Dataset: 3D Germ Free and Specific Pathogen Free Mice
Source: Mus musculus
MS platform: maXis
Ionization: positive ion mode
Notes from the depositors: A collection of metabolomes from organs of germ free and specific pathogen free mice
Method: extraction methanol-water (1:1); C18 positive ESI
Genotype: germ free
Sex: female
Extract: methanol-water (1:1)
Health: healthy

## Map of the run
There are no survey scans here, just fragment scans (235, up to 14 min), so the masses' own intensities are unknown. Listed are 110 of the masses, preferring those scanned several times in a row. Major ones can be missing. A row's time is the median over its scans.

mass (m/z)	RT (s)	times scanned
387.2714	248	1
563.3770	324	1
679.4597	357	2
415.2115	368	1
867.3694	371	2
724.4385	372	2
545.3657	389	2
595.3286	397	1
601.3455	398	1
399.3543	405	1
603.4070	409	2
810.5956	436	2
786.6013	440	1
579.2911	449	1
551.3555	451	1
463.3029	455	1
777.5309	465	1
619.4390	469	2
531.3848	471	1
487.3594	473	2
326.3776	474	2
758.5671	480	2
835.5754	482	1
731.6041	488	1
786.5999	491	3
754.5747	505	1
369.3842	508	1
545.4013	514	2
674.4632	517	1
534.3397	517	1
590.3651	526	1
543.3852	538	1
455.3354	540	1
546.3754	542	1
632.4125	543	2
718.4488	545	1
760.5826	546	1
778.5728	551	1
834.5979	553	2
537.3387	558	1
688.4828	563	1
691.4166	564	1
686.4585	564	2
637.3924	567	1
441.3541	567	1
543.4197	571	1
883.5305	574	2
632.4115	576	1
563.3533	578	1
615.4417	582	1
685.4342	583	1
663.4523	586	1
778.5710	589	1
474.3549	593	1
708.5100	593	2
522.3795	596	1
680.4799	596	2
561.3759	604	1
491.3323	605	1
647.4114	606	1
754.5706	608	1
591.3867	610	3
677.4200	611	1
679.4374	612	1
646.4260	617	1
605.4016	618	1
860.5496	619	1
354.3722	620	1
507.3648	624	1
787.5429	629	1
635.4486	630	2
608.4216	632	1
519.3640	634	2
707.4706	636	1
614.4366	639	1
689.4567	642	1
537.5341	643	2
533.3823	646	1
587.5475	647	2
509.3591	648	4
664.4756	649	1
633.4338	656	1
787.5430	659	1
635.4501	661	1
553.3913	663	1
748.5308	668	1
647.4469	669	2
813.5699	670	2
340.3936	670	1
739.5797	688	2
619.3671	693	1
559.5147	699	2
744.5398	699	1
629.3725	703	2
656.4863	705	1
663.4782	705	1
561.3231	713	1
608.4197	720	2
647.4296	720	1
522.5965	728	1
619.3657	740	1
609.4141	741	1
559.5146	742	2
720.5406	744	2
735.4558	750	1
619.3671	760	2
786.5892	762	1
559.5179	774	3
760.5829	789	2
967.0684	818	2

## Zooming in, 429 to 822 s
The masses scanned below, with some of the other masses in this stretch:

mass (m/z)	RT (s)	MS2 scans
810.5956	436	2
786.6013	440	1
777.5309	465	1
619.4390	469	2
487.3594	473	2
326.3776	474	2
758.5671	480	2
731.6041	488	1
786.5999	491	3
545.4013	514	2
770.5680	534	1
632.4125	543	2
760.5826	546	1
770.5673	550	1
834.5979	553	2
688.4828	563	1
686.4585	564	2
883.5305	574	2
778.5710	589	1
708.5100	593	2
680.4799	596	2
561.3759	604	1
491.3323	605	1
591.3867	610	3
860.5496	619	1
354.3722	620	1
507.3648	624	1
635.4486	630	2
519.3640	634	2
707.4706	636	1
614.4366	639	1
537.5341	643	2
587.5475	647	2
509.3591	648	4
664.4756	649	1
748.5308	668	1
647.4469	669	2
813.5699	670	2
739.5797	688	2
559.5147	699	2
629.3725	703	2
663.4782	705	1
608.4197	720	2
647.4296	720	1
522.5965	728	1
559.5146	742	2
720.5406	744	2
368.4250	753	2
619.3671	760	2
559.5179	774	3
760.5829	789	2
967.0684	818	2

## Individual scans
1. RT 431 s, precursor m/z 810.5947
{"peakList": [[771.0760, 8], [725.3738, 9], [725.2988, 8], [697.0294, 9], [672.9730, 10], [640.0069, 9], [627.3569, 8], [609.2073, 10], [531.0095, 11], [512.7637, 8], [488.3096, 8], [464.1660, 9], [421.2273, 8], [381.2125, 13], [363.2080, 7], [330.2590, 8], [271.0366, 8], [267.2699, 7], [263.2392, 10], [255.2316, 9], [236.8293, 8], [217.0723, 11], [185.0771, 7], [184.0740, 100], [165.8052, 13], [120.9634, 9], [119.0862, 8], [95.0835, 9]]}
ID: Tentatively the lipid PC 38:4 (C46H84NO8P, [M+H]+). This scan alone may not settle the call.
Annotated peaks: 119.0862: C9H11+; 184.0740: C5H15NO4P+; 255.2316: C16H31O2+; 267.2699: C18H35O+; 271.0366: C11H12O6P+; 363.2080: C21H32O3P+

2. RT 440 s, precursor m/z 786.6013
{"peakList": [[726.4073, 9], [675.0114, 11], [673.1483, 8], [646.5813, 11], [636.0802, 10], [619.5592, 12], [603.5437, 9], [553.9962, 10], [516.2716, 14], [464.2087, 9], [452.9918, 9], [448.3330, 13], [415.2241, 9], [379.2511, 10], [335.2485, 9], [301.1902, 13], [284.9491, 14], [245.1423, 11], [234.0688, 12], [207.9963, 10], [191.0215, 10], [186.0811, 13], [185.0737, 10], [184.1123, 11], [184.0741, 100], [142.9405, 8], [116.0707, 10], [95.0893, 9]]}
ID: [M+H]+ of PC 36:2, C44H84NO8P (rule-based lipid annotation).
Annotated peaks: 116.0707: C5H10NO2+; 184.0741: C5H15NO4P+; 184.1123: C13H14N+; 245.1423: C15H19NO2+•; 415.2241: C21H36O6P+

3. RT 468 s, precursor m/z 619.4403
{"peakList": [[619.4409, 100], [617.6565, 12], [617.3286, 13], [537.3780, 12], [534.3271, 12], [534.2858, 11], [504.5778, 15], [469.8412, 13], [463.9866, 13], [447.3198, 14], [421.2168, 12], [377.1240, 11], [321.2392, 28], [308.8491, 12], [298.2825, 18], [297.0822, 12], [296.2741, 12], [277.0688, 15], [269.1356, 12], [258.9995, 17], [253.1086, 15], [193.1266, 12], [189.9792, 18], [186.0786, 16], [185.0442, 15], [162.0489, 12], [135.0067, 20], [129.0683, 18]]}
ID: Best ion formula, uncertain: C31H64NaO10+. This ion alone may not settle the call.

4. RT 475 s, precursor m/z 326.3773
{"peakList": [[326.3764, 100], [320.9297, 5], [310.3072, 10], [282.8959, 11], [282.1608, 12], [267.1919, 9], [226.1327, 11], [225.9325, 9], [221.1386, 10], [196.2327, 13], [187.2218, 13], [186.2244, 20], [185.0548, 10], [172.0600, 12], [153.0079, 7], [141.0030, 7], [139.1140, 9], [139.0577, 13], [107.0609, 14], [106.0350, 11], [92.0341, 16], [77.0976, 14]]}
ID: The ion is C22H48N+. This scan alone may not settle the call. Some main peaks are unassigned, so the spectrum may be mixed.

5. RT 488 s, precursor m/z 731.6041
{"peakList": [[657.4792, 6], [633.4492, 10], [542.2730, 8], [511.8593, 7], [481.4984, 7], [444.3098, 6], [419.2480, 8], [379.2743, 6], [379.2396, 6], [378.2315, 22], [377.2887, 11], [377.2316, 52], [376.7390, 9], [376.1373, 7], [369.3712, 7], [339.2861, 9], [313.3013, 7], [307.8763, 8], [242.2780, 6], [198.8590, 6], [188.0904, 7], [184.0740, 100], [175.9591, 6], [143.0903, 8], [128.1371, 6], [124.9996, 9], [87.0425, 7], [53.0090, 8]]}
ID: Fragments are those of a sphingomyelin. Mass fits SM 36:1;O2, C41H83N2O6P, as [M+H]+.
Annotated peaks: 124.9996: C2H6O4P+; 184.0740: C5H15NO4P+; 369.3712: C24H49O2+; 481.4984: C32H65O2+

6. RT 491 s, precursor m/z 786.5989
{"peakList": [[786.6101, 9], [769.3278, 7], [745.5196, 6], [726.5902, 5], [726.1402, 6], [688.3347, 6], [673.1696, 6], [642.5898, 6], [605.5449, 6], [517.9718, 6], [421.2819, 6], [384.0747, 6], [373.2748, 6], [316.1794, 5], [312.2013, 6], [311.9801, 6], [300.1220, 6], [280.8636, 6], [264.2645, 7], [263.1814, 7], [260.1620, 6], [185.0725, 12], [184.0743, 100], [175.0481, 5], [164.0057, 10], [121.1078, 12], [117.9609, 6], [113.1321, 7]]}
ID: phosphatidylcholine; PC 36:2; C44H84NO8P; [M+H]+.
Annotated peaks: 113.1321: C8H17+; 184.0743: C5H15NO4P+; 373.2748: C24H37O3+; 786.6101: precursor

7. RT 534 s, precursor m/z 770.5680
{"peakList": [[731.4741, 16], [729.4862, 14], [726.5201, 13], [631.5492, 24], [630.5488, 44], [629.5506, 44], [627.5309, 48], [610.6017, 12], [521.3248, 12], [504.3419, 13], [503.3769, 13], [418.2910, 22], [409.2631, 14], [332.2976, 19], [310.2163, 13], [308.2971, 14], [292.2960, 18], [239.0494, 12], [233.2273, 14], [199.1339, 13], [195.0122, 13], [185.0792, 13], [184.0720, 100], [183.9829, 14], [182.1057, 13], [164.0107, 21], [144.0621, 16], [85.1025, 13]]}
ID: Best ion formula, uncertain: C43H81NO8P+.
Annotated peaks: 164.0107: C4H7NO4P+; 199.1339: C11H19O3+; 233.2273: C17H29+; 310.2163: C21H28NO+; 504.3419: C26H51NO6P+; 521.3248: C26H50O8P+; 627.5309: C41H71O4+; 629.5506: C41H73O4+; 726.5201: C41H75O8P+•

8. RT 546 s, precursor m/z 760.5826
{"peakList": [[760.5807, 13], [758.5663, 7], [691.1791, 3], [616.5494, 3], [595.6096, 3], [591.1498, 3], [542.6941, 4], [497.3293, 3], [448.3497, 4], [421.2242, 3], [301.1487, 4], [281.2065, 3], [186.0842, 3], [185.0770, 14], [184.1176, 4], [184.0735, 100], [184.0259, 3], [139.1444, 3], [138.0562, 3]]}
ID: PC 34:1, C42H82NO8P, [M+H]+; phosphatidylcholine by its class-specific fragments. Only the total of carbons and double bonds is known.
Annotated peaks: 184.0735: C5H15NO4P+; 760.5807: precursor

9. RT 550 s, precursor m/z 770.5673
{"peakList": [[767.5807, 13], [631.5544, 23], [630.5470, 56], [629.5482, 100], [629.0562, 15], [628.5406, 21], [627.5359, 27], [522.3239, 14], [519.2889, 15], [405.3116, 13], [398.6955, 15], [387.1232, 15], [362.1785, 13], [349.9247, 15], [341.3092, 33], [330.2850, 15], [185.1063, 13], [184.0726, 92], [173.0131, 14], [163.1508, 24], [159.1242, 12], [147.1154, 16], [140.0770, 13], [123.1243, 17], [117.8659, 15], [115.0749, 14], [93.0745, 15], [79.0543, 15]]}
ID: Best ion formula, uncertain: C43H81NO8P+.
Annotated peaks: 79.0543: C6H7+; 115.0749: C6H11O2+; 184.0726: C5H15NO4P+; 341.3092: C24H39N+•; 405.3116: C22H46O4P+; 627.5359: C41H71O4+; 628.5406: C37H75NO4P+; 629.5482: C41H73O4+; 630.5470: C40H72NO4+

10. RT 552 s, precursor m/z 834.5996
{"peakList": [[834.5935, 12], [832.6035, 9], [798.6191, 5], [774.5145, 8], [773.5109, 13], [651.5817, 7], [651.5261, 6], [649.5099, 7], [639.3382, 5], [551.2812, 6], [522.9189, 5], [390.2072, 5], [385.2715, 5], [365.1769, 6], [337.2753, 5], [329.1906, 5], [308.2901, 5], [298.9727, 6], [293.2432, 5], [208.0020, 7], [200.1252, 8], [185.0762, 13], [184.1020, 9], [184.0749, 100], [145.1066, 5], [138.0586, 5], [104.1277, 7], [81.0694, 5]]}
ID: Probably PC 40:6, C48H84NO8P, as [M+H]+.
Annotated peaks: 81.0694: C6H9+; 184.0749: C12H10NO+; 329.1906: C24H25O+; 337.2753: C21H37O3+; 390.2072: C25H28NO3+; 651.5817: C41H80O3P+; 834.5935: precursor

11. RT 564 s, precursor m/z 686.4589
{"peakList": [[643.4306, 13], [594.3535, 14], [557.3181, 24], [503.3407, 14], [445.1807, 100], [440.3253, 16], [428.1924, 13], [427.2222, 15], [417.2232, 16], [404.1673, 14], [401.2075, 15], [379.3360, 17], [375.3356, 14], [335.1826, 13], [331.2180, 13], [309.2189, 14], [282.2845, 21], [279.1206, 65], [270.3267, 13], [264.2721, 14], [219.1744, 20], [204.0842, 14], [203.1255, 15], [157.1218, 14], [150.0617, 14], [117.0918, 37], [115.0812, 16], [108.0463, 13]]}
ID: The ion is C40H64NO8+. This scan alone may not settle the call.

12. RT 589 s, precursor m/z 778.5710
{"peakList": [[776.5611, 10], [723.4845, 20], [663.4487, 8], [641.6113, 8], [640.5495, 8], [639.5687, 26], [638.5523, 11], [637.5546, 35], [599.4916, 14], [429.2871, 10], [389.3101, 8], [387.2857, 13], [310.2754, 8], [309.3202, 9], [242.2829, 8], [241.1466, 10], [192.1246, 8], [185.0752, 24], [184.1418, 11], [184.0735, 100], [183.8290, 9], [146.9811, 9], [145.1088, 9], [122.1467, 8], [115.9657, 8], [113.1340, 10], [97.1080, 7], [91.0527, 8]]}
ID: Best ion formula, uncertain: C45H81NO7P+.
Annotated peaks: 184.0735: C5H15NO4P+; 242.2829: C16H36N+; 310.2754: C19H36NO2+; 637.5546: C43H73O3+; 638.5523: C42H72NO3+; 639.5687: C43H75O3+

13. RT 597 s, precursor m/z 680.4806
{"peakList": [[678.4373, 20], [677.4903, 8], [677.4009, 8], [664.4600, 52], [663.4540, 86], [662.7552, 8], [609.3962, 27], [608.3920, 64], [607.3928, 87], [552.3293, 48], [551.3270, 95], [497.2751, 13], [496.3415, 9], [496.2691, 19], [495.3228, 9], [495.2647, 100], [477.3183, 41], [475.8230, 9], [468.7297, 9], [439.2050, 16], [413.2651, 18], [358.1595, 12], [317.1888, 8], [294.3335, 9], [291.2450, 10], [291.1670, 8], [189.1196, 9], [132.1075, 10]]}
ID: Best ion formula, uncertain: C42H67NO4P+.
Annotated peaks: 439.2050: C26H32O4P+; 495.2647: C30H40O4P+; 551.3270: C34H48O4P+; 607.3928: C38H56O4P+ (loss of C4H11N); 663.4540: C42H64O4P+ (loss of NH3); 664.4600: C42H65O4P+•

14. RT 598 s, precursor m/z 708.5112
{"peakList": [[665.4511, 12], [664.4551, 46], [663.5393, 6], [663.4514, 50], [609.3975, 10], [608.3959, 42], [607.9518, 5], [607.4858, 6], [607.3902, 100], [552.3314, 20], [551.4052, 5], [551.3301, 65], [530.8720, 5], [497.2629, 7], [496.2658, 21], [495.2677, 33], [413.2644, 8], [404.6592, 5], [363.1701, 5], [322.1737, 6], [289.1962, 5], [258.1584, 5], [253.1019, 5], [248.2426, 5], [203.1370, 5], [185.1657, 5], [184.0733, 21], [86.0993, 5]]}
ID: Best ion formula, uncertain: C49H67NNaO+. This scan alone may not settle the call.
Annotated peaks: 253.1019: C20H13+; 289.1962: C22H25+; 363.1701: C25H24NaO+; 495.2677: C35H36NaO+; 551.3301: C39H44NaO+; 607.3902: C43H52NaO+; 663.4514: C47H60NaO+ (loss of C2H7N)

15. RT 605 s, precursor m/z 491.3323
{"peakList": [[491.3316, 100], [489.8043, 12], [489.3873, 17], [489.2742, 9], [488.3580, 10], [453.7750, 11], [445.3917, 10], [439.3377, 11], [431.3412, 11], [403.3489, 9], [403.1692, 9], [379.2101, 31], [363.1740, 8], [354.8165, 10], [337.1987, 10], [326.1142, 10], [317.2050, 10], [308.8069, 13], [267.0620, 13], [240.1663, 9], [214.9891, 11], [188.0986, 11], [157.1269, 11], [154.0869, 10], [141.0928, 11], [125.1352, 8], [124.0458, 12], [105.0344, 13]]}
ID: Low-mass fragments fit 154.0869 C8H12NO2+.

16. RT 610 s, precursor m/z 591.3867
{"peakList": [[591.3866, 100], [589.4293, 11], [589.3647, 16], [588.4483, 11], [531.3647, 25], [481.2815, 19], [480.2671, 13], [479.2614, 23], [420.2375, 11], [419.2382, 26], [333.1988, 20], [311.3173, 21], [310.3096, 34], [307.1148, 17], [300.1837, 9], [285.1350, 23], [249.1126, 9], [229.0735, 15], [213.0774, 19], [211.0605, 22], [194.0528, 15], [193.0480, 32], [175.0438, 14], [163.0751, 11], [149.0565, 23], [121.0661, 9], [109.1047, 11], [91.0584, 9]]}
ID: Best ion formula, uncertain: C34H55O8+. This scan alone may not settle the call.

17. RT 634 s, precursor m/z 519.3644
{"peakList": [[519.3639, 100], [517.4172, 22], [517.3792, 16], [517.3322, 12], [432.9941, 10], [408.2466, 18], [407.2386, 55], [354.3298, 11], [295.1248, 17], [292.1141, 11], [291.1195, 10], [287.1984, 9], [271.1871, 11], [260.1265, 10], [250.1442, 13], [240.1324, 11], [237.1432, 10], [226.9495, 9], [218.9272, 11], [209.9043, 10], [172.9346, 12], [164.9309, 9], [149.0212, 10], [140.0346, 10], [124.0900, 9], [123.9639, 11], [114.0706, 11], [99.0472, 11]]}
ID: Low-mass fragments fit 140.0346 C6H6NO3+.

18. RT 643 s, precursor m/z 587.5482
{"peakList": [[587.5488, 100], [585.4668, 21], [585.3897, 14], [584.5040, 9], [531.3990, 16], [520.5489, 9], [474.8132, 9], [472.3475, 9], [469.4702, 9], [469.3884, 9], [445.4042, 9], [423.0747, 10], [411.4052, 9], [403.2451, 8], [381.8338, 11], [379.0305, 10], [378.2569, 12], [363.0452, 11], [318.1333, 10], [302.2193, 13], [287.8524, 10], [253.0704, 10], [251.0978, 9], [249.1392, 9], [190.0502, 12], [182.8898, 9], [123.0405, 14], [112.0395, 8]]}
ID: Best ion formula, uncertain: C36H72N2NaO2+. This ion alone may not settle the call.

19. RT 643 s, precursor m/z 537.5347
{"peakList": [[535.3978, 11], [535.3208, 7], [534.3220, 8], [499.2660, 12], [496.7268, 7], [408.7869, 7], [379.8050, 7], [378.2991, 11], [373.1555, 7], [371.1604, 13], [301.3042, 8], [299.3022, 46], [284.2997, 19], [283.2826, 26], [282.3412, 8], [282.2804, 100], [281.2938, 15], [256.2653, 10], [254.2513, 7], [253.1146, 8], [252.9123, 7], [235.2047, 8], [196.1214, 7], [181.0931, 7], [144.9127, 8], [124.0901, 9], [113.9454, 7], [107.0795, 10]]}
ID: Best ion formula, uncertain: C34H69N2O2+. Some main peaks are unassigned, so the spectrum may be mixed.

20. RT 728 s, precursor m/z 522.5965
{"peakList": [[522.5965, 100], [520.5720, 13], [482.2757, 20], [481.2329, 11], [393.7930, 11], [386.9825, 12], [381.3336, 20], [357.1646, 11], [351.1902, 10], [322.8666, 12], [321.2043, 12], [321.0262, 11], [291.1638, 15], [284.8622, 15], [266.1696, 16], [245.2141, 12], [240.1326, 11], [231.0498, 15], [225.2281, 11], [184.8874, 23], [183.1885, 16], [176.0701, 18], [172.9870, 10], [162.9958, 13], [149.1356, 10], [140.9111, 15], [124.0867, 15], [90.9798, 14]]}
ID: Best ion formula, uncertain: C36H76N+. Some main peaks are unassigned, so the spectrum may be mixed.

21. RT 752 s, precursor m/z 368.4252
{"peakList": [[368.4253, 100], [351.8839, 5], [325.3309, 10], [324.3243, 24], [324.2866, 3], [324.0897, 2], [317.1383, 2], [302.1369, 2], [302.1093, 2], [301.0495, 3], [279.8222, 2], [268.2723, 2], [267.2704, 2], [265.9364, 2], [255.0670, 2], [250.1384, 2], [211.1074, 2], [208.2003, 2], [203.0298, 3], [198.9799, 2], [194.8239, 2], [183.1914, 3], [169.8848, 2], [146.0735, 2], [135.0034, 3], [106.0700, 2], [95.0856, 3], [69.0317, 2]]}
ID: Best ion formula, uncertain: C25H54N+. This scan alone may not settle the call.

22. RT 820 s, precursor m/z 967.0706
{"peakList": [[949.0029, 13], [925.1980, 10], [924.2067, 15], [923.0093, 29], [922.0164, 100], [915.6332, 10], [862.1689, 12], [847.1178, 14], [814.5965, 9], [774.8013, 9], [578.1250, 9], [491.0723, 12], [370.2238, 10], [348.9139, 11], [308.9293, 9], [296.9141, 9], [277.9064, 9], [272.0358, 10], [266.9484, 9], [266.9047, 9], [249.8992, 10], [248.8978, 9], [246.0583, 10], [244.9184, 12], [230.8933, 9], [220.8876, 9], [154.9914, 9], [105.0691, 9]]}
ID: Mass differences fit C2H7N to 922.0164. Low-mass fragments fit 105.0691 C8H9+.

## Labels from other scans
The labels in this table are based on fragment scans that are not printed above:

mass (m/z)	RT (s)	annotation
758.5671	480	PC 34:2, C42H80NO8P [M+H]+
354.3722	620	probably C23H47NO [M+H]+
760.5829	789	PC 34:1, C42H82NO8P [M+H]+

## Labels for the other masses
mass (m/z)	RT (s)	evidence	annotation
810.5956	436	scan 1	tentatively PC 38:4, C46H84NO8P [M+H]+
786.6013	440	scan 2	PC 36:2, C44H84NO8P [M+H]+
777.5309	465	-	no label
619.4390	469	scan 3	tentatively C31H64NaO10+
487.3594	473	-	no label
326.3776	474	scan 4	probably C22H48N+ (the spectrum may be mixed)
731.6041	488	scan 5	SM 36:1;O2, C41H83N2O6P [M+H]+
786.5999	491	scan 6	PC 36:2, C44H84NO8P [M+H]+
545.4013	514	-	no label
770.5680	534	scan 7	tentatively C43H81NO8P+
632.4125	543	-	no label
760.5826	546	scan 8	PC 34:1, C42H82NO8P [M+H]+
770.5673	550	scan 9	tentatively C43H81NO8P+
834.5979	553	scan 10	likely PC 40:6, C48H84NO8P [M+H]+
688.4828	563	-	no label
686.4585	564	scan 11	probably C40H64NO8+
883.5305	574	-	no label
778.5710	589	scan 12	tentatively C45H81NO7P+
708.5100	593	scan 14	tentatively C49H67NNaO+
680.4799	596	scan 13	tentatively C42H67NO4P+
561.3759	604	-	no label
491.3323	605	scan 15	no label
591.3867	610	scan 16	tentatively C34H55O8+
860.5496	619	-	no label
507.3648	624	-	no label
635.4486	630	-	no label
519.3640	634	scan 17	no label
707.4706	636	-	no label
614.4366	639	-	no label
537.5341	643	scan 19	tentatively C34H69N2O2+ (the spectrum may be mixed)
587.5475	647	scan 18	tentatively C36H72N2NaO2+
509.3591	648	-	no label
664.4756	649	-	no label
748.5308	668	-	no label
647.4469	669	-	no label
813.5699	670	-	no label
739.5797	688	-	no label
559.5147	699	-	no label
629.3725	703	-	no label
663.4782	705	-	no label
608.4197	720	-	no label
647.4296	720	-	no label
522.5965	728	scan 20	tentatively C36H76N+ (the spectrum may be mixed)
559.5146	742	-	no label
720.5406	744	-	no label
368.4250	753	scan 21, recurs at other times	tentatively C25H54N+ (perhaps background, or a peak's tail)
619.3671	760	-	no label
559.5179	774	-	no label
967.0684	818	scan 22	no label